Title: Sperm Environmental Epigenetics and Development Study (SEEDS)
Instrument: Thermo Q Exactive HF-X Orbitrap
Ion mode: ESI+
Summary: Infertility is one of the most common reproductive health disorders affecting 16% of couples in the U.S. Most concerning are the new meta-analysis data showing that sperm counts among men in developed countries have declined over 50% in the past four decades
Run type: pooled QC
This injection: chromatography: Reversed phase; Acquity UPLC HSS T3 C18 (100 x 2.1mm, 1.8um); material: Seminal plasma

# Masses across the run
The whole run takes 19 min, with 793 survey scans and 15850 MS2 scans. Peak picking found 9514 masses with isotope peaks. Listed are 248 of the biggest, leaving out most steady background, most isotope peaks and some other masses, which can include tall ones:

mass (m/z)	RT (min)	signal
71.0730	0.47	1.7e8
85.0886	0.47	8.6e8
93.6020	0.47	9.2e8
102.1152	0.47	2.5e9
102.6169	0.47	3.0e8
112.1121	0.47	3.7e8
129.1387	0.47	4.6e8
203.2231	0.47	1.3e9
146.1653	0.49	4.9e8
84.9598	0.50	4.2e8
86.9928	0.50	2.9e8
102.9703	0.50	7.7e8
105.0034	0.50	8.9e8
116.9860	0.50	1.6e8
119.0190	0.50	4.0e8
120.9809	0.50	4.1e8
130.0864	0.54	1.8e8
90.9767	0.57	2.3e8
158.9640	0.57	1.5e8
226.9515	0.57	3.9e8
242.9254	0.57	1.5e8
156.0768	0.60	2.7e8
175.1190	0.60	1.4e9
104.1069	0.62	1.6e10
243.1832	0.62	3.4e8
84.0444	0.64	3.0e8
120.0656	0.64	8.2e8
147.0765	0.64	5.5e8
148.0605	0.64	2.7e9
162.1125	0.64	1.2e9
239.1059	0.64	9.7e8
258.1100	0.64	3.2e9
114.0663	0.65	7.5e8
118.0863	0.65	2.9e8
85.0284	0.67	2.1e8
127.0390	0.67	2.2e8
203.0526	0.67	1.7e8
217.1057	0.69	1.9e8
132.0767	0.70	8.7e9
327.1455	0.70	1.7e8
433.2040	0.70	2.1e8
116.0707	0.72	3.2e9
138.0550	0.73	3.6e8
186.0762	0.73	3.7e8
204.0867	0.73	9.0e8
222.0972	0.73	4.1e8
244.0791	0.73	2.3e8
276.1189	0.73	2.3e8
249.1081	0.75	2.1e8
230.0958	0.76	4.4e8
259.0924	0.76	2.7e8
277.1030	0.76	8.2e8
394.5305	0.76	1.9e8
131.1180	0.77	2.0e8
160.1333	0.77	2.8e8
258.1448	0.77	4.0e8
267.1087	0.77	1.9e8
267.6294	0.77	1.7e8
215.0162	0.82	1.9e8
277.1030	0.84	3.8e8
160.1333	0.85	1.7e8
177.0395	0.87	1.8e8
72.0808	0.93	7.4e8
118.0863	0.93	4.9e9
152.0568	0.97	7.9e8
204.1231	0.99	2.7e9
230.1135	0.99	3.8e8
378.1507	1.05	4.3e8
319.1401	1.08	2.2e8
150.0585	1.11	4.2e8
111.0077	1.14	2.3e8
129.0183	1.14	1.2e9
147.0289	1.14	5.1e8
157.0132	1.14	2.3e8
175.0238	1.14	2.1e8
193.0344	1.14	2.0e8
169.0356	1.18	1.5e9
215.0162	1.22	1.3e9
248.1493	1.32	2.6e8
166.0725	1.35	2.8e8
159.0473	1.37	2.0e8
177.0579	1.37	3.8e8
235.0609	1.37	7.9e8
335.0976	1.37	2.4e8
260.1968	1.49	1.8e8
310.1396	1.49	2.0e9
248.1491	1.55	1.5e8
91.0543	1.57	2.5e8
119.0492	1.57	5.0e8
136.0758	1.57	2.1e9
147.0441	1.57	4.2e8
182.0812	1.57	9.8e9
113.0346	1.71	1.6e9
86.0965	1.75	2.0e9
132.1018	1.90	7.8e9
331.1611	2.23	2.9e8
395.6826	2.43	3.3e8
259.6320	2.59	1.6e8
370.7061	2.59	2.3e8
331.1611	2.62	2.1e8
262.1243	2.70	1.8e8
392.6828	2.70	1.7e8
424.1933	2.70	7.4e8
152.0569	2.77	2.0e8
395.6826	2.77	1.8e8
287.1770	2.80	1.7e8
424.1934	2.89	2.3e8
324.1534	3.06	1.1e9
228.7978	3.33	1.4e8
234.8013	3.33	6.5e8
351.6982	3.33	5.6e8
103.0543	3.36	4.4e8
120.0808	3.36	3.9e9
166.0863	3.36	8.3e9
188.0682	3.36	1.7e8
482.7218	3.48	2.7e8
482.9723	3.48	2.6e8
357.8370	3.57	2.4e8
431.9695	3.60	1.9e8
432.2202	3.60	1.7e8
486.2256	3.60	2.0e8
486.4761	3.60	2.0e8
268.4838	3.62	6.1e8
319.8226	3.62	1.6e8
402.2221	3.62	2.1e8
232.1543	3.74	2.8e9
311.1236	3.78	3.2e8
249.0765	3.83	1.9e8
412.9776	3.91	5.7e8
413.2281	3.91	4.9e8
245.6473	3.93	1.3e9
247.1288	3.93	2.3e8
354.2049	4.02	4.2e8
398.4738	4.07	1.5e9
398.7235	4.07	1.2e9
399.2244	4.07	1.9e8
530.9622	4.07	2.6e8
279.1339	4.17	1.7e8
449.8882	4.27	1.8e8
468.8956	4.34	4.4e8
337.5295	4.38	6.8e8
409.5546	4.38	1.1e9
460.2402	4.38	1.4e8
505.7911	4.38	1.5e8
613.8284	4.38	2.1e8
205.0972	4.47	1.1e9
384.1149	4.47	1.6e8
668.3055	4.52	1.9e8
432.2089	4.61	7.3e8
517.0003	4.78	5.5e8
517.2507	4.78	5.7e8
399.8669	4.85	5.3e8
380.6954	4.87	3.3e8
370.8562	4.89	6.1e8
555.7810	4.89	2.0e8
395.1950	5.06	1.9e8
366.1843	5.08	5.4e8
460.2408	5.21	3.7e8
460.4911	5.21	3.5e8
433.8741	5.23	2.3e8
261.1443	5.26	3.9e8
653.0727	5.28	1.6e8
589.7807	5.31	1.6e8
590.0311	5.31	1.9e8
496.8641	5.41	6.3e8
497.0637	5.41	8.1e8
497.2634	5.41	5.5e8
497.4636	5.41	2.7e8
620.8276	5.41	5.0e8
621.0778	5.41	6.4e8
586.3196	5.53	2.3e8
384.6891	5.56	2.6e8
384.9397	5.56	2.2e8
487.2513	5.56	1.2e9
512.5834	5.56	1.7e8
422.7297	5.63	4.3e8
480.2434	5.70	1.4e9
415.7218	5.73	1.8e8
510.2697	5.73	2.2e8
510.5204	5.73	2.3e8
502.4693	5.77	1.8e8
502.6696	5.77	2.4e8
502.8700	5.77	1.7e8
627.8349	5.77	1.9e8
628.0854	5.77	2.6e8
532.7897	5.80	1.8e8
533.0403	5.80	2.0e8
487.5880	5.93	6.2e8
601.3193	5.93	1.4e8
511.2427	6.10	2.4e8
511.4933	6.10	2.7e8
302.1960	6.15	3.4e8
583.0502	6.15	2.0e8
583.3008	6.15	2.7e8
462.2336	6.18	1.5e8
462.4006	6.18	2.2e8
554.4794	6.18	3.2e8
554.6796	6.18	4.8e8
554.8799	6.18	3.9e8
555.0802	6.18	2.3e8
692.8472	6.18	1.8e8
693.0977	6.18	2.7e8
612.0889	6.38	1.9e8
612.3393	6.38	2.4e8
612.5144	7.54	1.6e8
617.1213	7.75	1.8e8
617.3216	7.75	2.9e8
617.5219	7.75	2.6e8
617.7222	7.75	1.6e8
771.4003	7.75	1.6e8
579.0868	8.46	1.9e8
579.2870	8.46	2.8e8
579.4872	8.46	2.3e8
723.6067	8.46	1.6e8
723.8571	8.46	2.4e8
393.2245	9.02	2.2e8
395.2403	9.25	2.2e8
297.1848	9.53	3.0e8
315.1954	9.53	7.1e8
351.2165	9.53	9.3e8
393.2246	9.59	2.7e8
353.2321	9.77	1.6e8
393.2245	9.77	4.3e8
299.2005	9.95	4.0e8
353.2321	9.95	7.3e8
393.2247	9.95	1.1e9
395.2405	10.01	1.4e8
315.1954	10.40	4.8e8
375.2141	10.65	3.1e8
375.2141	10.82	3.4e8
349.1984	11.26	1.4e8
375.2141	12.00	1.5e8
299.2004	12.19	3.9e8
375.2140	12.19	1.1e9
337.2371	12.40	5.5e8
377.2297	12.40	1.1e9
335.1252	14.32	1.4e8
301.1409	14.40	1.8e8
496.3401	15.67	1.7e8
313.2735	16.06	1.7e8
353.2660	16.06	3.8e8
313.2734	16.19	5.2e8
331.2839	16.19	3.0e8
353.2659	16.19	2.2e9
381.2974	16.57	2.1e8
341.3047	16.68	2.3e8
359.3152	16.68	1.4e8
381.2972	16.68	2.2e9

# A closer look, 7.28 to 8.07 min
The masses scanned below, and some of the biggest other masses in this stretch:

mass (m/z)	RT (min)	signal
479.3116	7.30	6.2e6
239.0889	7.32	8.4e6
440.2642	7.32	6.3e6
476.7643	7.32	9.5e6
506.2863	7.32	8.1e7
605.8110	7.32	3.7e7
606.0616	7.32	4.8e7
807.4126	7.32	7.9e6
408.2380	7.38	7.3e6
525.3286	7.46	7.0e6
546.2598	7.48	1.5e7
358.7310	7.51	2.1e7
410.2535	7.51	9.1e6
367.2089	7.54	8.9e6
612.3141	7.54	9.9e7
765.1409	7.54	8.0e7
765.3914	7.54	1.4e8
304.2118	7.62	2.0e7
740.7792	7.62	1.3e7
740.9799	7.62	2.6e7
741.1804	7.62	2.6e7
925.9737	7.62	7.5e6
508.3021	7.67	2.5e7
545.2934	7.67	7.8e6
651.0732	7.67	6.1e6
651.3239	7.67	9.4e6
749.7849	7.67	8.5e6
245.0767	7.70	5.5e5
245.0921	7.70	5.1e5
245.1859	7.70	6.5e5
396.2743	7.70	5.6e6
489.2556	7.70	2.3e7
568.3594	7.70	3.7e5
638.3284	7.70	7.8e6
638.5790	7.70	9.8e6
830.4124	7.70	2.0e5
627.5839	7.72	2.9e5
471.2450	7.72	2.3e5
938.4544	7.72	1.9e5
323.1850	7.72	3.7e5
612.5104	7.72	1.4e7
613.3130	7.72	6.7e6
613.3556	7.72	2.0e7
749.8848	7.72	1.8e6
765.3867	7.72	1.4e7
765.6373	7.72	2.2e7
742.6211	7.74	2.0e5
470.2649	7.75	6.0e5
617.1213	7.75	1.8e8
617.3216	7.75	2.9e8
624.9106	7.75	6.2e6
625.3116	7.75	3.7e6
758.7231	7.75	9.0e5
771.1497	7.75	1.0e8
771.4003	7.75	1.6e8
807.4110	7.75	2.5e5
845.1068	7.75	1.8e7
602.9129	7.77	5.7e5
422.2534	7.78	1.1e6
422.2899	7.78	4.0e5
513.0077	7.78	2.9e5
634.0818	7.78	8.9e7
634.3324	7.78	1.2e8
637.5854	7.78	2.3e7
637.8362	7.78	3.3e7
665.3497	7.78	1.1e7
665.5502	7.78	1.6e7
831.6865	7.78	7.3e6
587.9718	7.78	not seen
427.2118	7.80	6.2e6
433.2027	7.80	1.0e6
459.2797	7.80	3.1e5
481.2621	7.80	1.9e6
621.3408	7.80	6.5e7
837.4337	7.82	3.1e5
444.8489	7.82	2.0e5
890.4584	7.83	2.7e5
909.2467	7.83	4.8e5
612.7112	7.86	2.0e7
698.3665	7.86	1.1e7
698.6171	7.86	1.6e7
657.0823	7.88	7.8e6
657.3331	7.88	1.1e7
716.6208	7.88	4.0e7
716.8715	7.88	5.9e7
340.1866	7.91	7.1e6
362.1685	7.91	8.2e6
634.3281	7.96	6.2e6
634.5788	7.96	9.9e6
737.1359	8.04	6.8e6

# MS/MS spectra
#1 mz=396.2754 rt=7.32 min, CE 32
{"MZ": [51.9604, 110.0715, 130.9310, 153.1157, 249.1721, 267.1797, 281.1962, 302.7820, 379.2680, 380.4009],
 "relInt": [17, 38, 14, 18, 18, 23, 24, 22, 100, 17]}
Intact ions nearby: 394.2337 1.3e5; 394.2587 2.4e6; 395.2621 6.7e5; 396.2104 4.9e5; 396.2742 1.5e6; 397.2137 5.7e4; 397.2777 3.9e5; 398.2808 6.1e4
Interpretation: The ion is C22H38NO5+. This scan alone may not settle the call.

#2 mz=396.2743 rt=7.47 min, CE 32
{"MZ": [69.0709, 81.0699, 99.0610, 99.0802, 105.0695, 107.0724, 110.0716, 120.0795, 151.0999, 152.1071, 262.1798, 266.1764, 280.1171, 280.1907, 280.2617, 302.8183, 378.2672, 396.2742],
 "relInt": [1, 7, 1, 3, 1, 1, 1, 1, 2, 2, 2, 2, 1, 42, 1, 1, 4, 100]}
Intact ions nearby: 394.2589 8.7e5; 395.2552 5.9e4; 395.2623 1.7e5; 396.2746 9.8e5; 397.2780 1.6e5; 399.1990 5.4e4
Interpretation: Ion formula probably C22H38NO5+.
Assigned peaks: m/z 81.0699 C6H9+ | m/z 99.0802 C6H11O+ | m/z 152.1071 C9H14NO+ | m/z 262.1798 C16H24NO2+ (C6H14O3 lost) | m/z 280.1907 C16H26NO3+ (C6H12O2 lost) | m/z 396.2742 precursor

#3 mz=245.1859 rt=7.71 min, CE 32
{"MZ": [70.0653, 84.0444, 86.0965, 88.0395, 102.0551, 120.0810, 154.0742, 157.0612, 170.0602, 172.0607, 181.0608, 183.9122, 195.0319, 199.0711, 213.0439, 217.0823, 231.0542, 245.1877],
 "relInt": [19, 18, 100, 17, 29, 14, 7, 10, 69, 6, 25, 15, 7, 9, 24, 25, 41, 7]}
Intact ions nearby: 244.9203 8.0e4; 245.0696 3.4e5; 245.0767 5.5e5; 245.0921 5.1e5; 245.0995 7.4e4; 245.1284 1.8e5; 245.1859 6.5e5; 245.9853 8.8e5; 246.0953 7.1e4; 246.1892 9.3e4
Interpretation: The ion is C12H25N2O3+. This scan alone may not settle the call. The spectrum may be mixed.

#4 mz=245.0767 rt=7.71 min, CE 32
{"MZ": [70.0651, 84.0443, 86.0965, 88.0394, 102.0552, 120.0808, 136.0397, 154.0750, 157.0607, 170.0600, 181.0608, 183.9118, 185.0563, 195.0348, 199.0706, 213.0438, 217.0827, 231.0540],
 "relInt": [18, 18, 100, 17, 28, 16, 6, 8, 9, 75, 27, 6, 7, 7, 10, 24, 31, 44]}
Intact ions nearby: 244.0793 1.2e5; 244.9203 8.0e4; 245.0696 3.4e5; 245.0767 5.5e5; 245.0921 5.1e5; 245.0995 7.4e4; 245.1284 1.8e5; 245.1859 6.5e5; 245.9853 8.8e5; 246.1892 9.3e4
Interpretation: Ion formula probably C9H13N2O6+. This spectrum alone may not be enough to confirm it. The spectrum may be mixed.

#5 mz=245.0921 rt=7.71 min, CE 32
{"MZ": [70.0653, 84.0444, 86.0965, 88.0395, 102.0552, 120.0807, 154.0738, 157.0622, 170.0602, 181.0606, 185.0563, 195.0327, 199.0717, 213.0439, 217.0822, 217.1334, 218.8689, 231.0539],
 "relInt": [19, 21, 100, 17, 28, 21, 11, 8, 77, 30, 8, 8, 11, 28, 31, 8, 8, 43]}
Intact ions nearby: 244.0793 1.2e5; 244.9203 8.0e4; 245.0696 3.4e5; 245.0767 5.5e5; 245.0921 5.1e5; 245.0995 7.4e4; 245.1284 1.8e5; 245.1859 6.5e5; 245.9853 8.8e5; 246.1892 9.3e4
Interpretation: Ion formula probably C13H13N2O3+. This spectrum alone may not be enough to confirm it. The spectrum may be mixed.
Assigned peaks: m/z 70.0653 C4H8N+ (C9H5NO3 lost) | m/z 84.0444 C4H6NO+ (C9H7NO2 lost) | m/z 88.0395 C3H6NO2+ (C10H7NO lost) | m/z 102.0552 C4H8NO2+ (C9H5NO lost) | m/z 120.0807 C8H10N+ (C5H3NO3 lost) | m/z 154.0738 C7H10N2O2+• | m/z 170.0602 C11H8NO+ (C2H5NO2 lost) | m/z 181.0606 C8H9N2O3+ (C5H4 lost)

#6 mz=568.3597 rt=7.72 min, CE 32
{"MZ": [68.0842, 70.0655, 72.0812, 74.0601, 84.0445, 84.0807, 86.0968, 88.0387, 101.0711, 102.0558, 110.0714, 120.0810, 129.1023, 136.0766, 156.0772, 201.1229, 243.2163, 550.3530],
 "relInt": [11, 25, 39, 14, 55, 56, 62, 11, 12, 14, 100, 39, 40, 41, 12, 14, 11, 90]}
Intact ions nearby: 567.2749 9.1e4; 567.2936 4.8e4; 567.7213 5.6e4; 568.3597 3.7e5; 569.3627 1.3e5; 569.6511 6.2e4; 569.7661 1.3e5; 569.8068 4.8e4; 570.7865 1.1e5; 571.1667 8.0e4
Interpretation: Low-mass fragments fit 156.0772 C6H10N3O2+, 129.1023 C6H13N2O+, 120.0810 C8H10N+, 110.0714 C5H8N3+, 101.0711 C4H9N2O+, 86.0968 C5H12N+, 84.0807 C5H10N+, 84.0445 C4H6NO+, 74.0601 C3H8NO+, 72.0812 C4H10N+, 70.0655 C4H8N+. No formula scored well. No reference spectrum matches.

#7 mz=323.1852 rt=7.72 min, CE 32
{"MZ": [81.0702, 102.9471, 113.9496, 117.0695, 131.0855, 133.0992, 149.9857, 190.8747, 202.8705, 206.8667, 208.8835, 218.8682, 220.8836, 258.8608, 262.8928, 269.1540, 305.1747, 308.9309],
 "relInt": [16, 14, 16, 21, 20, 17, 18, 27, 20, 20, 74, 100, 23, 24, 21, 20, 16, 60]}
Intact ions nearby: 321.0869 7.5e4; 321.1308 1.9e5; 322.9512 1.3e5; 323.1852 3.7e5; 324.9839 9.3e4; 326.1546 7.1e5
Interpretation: Ion formula probably C18H27O5+. Some main peaks are unassigned, so the spectrum may be mixed.

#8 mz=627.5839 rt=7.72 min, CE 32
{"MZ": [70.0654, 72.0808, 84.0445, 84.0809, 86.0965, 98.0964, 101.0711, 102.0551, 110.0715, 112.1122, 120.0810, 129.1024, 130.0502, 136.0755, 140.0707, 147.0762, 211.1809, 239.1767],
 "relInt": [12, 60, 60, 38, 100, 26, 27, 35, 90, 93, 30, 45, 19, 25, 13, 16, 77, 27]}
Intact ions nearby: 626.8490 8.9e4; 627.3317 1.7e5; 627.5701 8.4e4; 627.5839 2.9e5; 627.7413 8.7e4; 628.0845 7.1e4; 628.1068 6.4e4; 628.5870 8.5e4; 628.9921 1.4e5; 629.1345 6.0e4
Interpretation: Low-mass fragments fit 147.0762 C5H11N2O3+, 140.0707 C7H10NO2+, 136.0755 C8H10NO+, 130.0502 C5H8NO3+, 129.1024 C6H13N2O+, 120.0810 C8H10N+, 112.1122 C7H14N+, 110.0715 C5H8N3+, 102.0551 C4H8NO2+, 101.0711 C4H9N2O+, 98.0964 C6H12N+, 86.0965 C5H12N+, 84.0809 C5H10N+, 84.0445 C4H6NO+, 72.0808 C4H10N+, 70.0654 C4H8N+. No formula scored well. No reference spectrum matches. The spectrum may be mixed.

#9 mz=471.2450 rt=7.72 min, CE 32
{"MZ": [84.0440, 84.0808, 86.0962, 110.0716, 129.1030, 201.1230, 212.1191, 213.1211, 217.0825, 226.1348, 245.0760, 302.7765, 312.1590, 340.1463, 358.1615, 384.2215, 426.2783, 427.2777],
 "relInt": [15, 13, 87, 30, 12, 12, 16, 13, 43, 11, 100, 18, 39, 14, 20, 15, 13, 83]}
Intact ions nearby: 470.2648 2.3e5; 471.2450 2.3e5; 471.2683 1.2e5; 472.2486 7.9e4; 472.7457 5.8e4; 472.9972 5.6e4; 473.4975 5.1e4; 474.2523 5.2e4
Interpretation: Ion C21H35N4O8+, likely [M+H-H2O]+ of C21H36N4O9; structure open. This scan alone may not settle the call.
Assigned peaks: m/z 84.0440 C4H6NO+ | m/z 84.0808 C5H10N+ | m/z 86.0962 C5H12N+ | m/z 110.0716 C5H8N3+ | m/z 129.1030 C6H13N2O+ | m/z 201.1230 C9H17N2O3+ | m/z 212.1191 C13H14N3+ | m/z 217.0825 C8H13N2O5+ | m/z 226.1348 C14H16N3+ | m/z 312.1590 C19H22NO3+ | m/z 358.1615 C15H24N3O7+ (C6H11NO lost)

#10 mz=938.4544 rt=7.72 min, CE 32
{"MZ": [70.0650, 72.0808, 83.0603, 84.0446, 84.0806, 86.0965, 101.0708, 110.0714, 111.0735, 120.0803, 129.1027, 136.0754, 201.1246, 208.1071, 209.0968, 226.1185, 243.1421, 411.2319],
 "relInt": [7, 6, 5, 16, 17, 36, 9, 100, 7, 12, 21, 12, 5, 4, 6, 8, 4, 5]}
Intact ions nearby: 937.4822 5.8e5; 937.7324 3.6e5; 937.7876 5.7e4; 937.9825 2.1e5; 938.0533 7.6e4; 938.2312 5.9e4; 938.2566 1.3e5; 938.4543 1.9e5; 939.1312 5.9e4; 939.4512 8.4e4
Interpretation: Low-mass fragments fit 136.0754 C8H10NO+, 129.1027 C6H13N2O+, 110.0714 C5H8N3+, 101.0708 C4H9N2O+, 86.0965 C5H12N+, 84.0806 C5H10N+, 84.0446 C4H6NO+, 83.0603 C4H7N2+, 72.0808 C4H10N+, 70.0650 C4H8N+. No formula scored well. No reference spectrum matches. The spectrum may be mixed.

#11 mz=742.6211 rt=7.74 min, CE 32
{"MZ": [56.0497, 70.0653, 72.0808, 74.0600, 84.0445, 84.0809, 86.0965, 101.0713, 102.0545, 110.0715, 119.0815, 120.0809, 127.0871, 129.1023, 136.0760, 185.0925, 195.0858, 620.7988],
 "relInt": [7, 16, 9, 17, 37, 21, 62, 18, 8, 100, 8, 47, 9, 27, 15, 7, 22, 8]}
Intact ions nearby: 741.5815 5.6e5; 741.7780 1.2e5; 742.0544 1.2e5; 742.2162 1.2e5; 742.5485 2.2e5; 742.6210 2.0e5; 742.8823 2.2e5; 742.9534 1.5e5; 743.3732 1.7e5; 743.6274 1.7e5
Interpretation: Low-mass fragments fit 136.0760 C8H10NO+, 129.1023 C6H13N2O+, 127.0871 C6H11N2O+, 120.0809 C8H10N+, 119.0815 C4H11N2O2+, 110.0715 C5H8N3+, 101.0713 C4H9N2O+, 86.0965 C5H12N+, 84.0809 C5H10N+, 84.0445 C4H6NO+, 74.0600 C3H8NO+, 72.0808 C4H10N+, 70.0653 C4H8N+, 56.0497 C3H6N+. No formula scored well. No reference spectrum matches. The spectrum may be mixed.

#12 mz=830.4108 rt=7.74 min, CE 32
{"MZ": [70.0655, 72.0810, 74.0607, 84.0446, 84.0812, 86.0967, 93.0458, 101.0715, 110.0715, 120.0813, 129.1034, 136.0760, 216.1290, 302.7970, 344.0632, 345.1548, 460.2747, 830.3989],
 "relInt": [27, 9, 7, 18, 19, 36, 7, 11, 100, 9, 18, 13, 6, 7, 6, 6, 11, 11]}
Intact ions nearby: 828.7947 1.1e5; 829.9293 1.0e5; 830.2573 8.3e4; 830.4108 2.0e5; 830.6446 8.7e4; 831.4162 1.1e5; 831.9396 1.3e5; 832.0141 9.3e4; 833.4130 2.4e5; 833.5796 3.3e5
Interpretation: Low-mass fragments fit 136.0760 C8H10NO+, 120.0813 C8H10N+, 110.0715 C5H8N3+, 101.0715 C4H9N2O+, 86.0967 C5H12N+, 84.0812 C5H10N+, 84.0446 C4H6NO+, 74.0607 C3H8NO+, 72.0810 C4H10N+, 70.0655 C4H8N+. No formula scored well. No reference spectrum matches. The spectrum may be mixed.

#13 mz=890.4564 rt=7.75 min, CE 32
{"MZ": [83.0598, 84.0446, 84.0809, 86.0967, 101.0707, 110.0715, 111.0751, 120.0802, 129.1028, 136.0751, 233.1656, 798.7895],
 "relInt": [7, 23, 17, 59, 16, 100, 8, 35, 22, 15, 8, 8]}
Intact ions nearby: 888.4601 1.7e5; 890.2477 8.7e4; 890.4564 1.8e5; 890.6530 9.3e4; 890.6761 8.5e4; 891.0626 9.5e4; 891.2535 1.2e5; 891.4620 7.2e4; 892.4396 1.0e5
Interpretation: Low-mass fragments fit 129.1028 C6H13N2O+, 110.0715 C5H8N3+, 101.0707 C4H9N2O+, 86.0967 C5H12N+, 84.0809 C5H10N+, 84.0446 C4H6NO+. No formula scored well. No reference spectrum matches. The spectrum may be mixed.

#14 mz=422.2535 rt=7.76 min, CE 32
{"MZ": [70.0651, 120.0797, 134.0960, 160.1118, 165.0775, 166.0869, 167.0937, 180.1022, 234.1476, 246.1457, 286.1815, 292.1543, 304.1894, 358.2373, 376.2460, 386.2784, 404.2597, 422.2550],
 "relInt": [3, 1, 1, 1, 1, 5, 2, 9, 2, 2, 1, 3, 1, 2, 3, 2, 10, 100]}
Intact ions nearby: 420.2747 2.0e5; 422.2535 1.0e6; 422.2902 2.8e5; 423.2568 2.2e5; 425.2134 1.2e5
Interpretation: Ion formula probably C23H36NO6+.
Assigned peaks: m/z 70.0651 C4H8N+ | m/z 134.0960 C9H12N+ | m/z 160.1118 C11H14N+ | m/z 166.0869 C9H12NO2+ | m/z 167.0937 C9H13NO2+• | m/z 180.1022 C10H14NO2+ | m/z 292.1543 C16H22NO4+ (C7H14O2 lost) | m/z 358.2373 C22H32NO3+ (CH2O2 + H2O lost) | m/z 422.2550 precursor

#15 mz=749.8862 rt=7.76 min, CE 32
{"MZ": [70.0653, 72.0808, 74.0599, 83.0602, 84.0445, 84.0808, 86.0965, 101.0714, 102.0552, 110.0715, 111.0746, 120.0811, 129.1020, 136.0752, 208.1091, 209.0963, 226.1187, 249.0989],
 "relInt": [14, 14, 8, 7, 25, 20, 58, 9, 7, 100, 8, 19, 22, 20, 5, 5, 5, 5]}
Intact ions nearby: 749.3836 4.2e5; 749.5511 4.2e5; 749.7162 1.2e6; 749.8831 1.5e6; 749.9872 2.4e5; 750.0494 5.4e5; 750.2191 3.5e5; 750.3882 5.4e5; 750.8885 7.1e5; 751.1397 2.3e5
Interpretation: Low-mass fragments fit 129.1020 C6H13N2O+, 120.0811 C8H10N+, 110.0715 C5H8N3+, 102.0552 C4H8NO2+, 101.0714 C4H9N2O+, 86.0965 C5H12N+, 84.0808 C5H10N+, 84.0445 C4H6NO+, 83.0602 C4H7N2+, 74.0599 C3H8NO+, 72.0808 C4H10N+, 70.0653 C4H8N+. No formula scored well. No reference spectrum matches. The spectrum may be mixed.

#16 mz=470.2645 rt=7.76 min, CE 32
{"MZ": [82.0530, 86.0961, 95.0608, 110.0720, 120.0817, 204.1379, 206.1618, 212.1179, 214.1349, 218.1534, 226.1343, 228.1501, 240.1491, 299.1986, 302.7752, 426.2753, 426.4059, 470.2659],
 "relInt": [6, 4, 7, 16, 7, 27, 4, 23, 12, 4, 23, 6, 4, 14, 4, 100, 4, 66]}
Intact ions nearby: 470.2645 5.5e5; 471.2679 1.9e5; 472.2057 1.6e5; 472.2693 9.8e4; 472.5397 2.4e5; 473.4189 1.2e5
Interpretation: Ion formula probably C26H36N3O5+.
Assigned peaks: m/z 95.0608 C5H7N2+ | m/z 110.0720 C5H8N3+ | m/z 120.0817 C8H10N+ | m/z 204.1379 C13H18NO+ | m/z 212.1179 C13H14N3+ | m/z 214.1349 C13H16N3+ | m/z 218.1534 C14H20NO+ | m/z 226.1343 C14H16N3+ | m/z 228.1501 C14H18N3+ | m/z 240.1491 C15H18N3+ | m/z 299.1986 C18H25N3O+• | m/z 426.2753 C25H36N3O3+ (CO2 lost) | m/z 470.2659 precursor

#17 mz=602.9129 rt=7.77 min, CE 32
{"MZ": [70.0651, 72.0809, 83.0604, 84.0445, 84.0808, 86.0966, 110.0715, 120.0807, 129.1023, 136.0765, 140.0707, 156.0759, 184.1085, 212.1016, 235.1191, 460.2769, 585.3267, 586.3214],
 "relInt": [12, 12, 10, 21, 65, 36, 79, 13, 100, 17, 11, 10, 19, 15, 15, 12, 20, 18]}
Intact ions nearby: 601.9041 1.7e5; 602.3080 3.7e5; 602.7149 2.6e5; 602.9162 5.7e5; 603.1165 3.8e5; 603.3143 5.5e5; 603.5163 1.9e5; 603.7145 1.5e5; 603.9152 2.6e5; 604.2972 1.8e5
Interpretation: Low-mass fragments fit 140.0707 C7H10NO2+, 129.1023 C6H13N2O+, 120.0807 C8H10N+, 110.0715 C5H8N3+, 86.0966 C5H12N+, 84.0808 C5H10N+, 84.0445 C4H6NO+, 83.0604 C4H7N2+, 72.0809 C4H10N+, 70.0651 C4H8N+. No formula scored well. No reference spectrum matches. The spectrum may be mixed.

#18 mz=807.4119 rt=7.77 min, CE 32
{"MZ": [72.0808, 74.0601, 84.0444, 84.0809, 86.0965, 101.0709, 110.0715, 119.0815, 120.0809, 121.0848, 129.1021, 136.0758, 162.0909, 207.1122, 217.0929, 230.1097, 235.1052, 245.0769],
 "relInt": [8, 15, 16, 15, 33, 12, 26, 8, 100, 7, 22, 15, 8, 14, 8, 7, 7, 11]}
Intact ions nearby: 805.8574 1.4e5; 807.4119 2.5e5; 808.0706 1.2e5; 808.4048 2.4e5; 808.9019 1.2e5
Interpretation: Low-mass fragments fit 136.0758 C8H10NO+, 129.1021 C6H13N2O+, 120.0809 C8H10N+, 119.0815 C4H11N2O2+, 110.0715 C5H8N3+, 101.0709 C4H9N2O+, 86.0965 C5H12N+, 84.0809 C5H10N+, 84.0444 C4H6NO+, 74.0601 C3H8NO+, 72.0808 C4H10N+. No formula scored well. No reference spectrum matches.

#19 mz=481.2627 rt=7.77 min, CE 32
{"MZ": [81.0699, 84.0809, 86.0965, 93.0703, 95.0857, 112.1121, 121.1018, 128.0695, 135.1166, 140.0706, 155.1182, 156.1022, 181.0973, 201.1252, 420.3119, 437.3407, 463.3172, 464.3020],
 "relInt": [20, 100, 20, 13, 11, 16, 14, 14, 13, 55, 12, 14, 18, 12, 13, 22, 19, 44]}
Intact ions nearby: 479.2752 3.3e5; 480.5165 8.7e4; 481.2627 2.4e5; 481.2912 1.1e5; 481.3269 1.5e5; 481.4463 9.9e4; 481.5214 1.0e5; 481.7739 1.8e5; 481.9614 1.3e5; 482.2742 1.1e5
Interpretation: Low-mass fragments fit 156.1022 C8H14NO2+, 155.1182 C8H15N2O+, 140.0706 C7H10NO2+, 135.1166 C10H15+, 121.1018 C9H13+, 112.1121 C7H14N+, 95.0857 C7H11+, 93.0703 C7H9+, 86.0965 C5H12N+, 84.0809 C5H10N+, 81.0699 C6H9+. No formula scored well. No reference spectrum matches. The spectrum may be mixed.

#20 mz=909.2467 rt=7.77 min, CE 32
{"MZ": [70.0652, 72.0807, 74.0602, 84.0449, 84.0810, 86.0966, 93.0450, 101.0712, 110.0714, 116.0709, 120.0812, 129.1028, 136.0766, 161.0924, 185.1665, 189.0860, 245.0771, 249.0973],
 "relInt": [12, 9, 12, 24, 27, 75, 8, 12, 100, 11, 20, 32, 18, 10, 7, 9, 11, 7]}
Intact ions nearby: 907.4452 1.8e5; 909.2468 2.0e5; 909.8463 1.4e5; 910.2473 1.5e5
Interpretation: Low-mass fragments fit 161.0924 C6H13N2O3+, 129.1028 C6H13N2O+, 120.0812 C8H10N+, 116.0709 C5H10NO2+, 110.0714 C5H8N3+, 101.0712 C4H9N2O+, 93.0450 C5H5N2+, 86.0966 C5H12N+, 84.0810 C5H10N+, 84.0449 C4H6NO+, 74.0602 C3H8NO+, 72.0807 C4H10N+, 70.0652 C4H8N+. No formula scored well. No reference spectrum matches.

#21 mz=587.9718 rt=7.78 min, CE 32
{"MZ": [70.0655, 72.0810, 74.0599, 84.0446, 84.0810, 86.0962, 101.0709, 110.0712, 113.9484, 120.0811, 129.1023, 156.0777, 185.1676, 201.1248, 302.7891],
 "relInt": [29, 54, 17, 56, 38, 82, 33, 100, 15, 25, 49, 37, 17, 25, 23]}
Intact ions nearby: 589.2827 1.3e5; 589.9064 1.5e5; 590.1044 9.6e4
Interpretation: Low-mass fragments fit 129.1023 C6H13N2O+, 120.0811 C8H10N+, 110.0712 C5H8N3+, 101.0709 C4H9N2O+, 86.0962 C5H12N+, 84.0810 C5H10N+, 84.0446 C4H6NO+, 74.0599 C3H8NO+, 72.0810 C4H10N+, 70.0655 C4H8N+. No formula scored well. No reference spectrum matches.

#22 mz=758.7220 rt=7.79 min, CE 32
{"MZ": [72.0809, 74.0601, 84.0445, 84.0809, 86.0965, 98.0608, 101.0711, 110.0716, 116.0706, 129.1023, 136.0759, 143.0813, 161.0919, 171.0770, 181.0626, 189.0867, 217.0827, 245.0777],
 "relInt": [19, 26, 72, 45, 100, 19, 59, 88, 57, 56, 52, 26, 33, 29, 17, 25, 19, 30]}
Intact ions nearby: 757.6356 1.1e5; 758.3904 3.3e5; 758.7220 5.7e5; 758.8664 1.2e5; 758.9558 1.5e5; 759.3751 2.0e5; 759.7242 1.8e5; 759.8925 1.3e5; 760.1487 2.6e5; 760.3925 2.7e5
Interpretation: Low-mass fragments fit 171.0770 C7H11N2O3+, 161.0919 C6H13N2O3+, 143.0813 C6H11N2O2+, 136.0759 C8H10NO+, 129.1023 C6H13N2O+, 116.0706 C5H10NO2+, 110.0716 C5H8N3+, 101.0711 C4H9N2O+, 86.0965 C5H12N+, 84.0809 C5H10N+, 84.0445 C4H6NO+, 74.0601 C3H8NO+, 72.0809 C4H10N+. No formula scored well. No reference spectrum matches. The spectrum may be mixed.

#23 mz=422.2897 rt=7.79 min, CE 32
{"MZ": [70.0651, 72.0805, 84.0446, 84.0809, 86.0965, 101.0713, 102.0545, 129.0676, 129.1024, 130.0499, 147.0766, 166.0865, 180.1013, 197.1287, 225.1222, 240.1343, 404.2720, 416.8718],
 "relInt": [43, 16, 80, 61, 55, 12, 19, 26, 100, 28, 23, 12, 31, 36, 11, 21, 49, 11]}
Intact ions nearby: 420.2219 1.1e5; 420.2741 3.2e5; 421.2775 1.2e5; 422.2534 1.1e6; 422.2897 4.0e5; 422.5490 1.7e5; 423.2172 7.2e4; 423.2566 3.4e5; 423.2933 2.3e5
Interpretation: Ion formula probably C24H40NO5+. This scan alone may not settle the call. The spectrum may be mixed.
Assigned peaks: m/z 70.0651 C4H8N+ | m/z 72.0805 C4H10N+ | m/z 84.0446 C4H6NO+ | m/z 84.0809 C5H10N+ | m/z 86.0965 C5H12N+ | m/z 102.0545 C4H8NO2+ | m/z 130.0499 C5H8NO3+ | m/z 166.0865 C9H12NO2+ | m/z 180.1013 C10H14NO2+

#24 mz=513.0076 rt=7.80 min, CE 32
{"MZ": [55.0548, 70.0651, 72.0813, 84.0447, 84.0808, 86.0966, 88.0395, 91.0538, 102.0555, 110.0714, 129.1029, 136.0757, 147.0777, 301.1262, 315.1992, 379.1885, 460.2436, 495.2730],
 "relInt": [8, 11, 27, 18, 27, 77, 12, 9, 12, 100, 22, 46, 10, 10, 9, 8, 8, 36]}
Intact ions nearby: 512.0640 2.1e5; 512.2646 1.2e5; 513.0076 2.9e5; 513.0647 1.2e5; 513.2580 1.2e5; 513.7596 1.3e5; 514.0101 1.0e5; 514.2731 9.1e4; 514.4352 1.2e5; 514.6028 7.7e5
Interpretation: Low-mass fragments fit 136.0757 C8H10NO+, 129.1029 C6H13N2O+, 110.0714 C5H8N3+, 102.0555 C4H8NO2+, 91.0538 C7H7+, 88.0395 C3H6NO2+, 86.0966 C5H12N+, 84.0808 C5H10N+, 84.0447 C4H6NO+, 72.0813 C4H10N+, 70.0651 C4H8N+, 55.0548 C4H7+. No formula scored well. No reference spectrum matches. The spectrum may be mixed.

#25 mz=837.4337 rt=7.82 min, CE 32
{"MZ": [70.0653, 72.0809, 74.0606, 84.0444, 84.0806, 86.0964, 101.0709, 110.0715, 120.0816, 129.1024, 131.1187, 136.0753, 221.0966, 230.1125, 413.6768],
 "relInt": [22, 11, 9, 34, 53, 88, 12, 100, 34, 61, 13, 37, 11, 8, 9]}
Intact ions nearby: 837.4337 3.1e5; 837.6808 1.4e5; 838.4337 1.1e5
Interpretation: Low-mass fragments fit 129.1024 C6H13N2O+, 110.0715 C5H8N3+, 101.0709 C4H9N2O+, 86.0964 C5H12N+, 84.0806 C5H10N+, 84.0444 C4H6NO+, 74.0606 C3H8NO+, 72.0809 C4H10N+, 70.0653 C4H8N+. No formula scored well. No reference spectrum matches.

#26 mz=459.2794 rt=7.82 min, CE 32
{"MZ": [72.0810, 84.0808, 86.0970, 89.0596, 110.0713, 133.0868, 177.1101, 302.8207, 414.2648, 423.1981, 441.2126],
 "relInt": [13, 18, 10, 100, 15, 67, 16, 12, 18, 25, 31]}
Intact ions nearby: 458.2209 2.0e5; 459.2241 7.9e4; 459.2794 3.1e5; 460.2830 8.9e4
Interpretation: Low-mass fragments fit 110.0713 C5H8N3+, 89.0596 C4H9O2+, 86.0970 C5H12N+, 84.0808 C5H10N+, 72.0810 C4H10N+. No formula scored well. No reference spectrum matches.

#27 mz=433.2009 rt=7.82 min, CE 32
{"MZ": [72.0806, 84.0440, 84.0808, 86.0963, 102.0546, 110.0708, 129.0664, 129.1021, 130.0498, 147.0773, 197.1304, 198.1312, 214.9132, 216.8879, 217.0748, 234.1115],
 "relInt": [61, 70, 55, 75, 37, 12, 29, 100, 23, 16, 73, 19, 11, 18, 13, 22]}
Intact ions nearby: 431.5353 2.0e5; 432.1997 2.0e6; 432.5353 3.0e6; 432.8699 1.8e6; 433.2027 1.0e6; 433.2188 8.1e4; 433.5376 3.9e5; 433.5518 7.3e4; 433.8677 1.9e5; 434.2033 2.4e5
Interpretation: Low-mass fragments fit 130.0498 C5H8NO3+, 129.1021 C6H13N2O+, 129.0664 C5H9N2O2+, 102.0546 C4H8NO2+, 86.0963 C5H12N+, 84.0808 C5H10N+, 84.0440 C4H6NO+, 72.0806 C4H10N+. No formula scored well. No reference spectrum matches. The spectrum may be mixed.

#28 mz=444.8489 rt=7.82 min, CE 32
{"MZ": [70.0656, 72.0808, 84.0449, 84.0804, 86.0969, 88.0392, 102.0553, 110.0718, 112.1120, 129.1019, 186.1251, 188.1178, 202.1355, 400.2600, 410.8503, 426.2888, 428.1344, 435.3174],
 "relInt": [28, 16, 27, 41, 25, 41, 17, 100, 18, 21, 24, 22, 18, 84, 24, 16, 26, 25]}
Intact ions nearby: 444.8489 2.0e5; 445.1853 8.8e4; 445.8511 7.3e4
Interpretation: Low-mass fragments fit 129.1019 C6H13N2O+, 112.1120 C7H14N+, 110.0718 C5H8N3+, 102.0553 C4H8NO2+, 88.0392 C3H6NO2+, 86.0969 C5H12N+, 84.0804 C5H10N+, 84.0449 C4H6NO+, 72.0808 C4H10N+, 70.0656 C4H8N+. No formula scored well. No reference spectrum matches.

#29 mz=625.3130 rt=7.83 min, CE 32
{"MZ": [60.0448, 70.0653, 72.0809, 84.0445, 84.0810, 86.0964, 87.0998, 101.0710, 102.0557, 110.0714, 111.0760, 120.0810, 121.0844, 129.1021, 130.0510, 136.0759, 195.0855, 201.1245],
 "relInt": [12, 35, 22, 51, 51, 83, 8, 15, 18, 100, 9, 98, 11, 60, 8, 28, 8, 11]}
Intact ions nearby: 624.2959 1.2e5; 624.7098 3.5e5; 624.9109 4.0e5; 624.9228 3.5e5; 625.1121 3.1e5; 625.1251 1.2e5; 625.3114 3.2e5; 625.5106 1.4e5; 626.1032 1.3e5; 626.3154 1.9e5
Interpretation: Low-mass fragments fit 136.0759 C8H10NO+, 129.1021 C6H13N2O+, 120.0810 C8H10N+, 110.0714 C5H8N3+, 101.0710 C4H9N2O+, 86.0964 C5H12N+, 84.0810 C5H10N+, 84.0445 C4H6NO+, 72.0809 C4H10N+, 70.0653 C4H8N+, 60.0448 C2H6NO+. No formula scored well. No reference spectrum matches. The spectrum may be mixed.

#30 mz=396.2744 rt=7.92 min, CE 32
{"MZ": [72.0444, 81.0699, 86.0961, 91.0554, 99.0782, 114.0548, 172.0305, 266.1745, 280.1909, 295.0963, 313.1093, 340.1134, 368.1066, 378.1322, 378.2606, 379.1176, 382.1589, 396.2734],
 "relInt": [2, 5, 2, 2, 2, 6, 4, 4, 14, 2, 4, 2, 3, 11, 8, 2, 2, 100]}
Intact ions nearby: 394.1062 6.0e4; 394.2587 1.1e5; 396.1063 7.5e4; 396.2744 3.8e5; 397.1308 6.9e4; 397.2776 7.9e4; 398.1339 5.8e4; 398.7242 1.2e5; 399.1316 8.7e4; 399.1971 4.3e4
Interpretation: Ion formula probably C22H38NO5+.

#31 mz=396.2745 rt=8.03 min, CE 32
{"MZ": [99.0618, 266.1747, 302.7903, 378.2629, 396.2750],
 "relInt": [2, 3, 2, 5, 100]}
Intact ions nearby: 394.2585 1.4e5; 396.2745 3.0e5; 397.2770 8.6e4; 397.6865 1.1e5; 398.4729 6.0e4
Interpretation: Ion formula probably C22H38NO5+.
Assigned peaks: m/z 266.1747 C15H24NO3+ (C7H14O2 lost) | m/z 378.2629 C22H36NO4+ (H2O lost) | m/z 396.2750 precursor

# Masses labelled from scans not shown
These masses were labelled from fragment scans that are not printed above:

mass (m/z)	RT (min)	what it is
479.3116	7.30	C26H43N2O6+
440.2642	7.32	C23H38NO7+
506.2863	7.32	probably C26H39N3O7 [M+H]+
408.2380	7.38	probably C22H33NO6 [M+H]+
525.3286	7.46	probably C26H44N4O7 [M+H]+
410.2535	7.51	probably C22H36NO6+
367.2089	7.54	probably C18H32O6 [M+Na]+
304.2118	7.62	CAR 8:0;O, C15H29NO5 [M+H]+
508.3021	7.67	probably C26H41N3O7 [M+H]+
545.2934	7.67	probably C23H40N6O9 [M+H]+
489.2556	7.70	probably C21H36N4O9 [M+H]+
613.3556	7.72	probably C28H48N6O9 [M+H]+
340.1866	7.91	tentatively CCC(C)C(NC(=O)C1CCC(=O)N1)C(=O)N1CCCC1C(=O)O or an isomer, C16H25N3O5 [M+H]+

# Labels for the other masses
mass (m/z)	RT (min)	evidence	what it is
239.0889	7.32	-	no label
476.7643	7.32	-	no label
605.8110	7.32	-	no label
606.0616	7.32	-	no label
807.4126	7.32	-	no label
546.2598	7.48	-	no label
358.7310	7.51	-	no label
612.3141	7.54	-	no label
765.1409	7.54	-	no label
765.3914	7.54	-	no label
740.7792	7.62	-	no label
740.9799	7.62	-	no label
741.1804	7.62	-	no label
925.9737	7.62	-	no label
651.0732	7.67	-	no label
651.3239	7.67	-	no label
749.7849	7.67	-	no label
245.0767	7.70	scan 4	tentatively C9H13N2O6+ (the spectrum may be mixed)
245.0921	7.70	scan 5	tentatively C13H13N2O3+ (the spectrum may be mixed)
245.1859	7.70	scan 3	probably C12H25N2O3+ (the spectrum may be mixed)
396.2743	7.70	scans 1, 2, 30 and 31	probably C22H38NO5+
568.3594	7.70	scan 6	no label
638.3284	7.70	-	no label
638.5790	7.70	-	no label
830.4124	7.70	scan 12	no label
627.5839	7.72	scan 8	no label
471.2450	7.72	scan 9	probably C21H36N4O9 [M+H-H2O]+
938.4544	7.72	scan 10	no label
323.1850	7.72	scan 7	tentatively C18H27O5+ (the spectrum may be mixed)
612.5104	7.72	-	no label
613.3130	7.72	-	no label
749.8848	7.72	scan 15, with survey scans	probably an isotope peak of 749.5494
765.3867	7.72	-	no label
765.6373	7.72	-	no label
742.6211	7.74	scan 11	no label
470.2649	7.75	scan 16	tentatively C26H36N3O5+
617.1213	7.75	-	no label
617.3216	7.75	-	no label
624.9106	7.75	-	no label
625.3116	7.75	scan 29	no label
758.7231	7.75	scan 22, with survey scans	probably an isotope peak of 758.3902
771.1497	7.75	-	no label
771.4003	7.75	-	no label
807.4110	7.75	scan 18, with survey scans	probably an isotope peak of 806.4012
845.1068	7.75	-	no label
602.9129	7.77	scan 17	no label
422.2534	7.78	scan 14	tentatively C23H36NO6+
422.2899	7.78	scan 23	tentatively C24H40NO5+ (the spectrum may be mixed)
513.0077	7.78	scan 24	no label
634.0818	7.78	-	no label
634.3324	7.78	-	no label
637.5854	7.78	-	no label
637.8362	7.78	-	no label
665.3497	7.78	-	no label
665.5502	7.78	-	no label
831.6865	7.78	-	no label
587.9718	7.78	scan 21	no label
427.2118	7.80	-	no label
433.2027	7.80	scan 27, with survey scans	probably an isotope peak of 432.5353
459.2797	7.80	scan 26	no label
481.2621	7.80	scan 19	no label
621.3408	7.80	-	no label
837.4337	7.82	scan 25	no label
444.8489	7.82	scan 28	no label
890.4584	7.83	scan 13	no label
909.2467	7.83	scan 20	no label
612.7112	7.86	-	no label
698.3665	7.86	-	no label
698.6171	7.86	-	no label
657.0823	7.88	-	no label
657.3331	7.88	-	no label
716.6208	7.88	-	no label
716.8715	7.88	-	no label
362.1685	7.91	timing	probably [M+Na]+ of the molecule that gives 340.1866 (tentatively CCC(C)C(NC(=O)C1CCC(=O)N1)C(=O)N1CCCC1C(=O)O or an isomer)
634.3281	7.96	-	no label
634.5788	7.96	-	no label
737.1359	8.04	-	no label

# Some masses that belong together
- At 7.91 min, 2 masses probably come from one molecule, tentatively CCC(C)C(NC(=O)C1CCC(=O)N1)C(=O)N1CCCC1C(=O)O or an isomer (C16H25N3O5): 340.1866 [M+H]+ and 362.1685 [M+Na]+.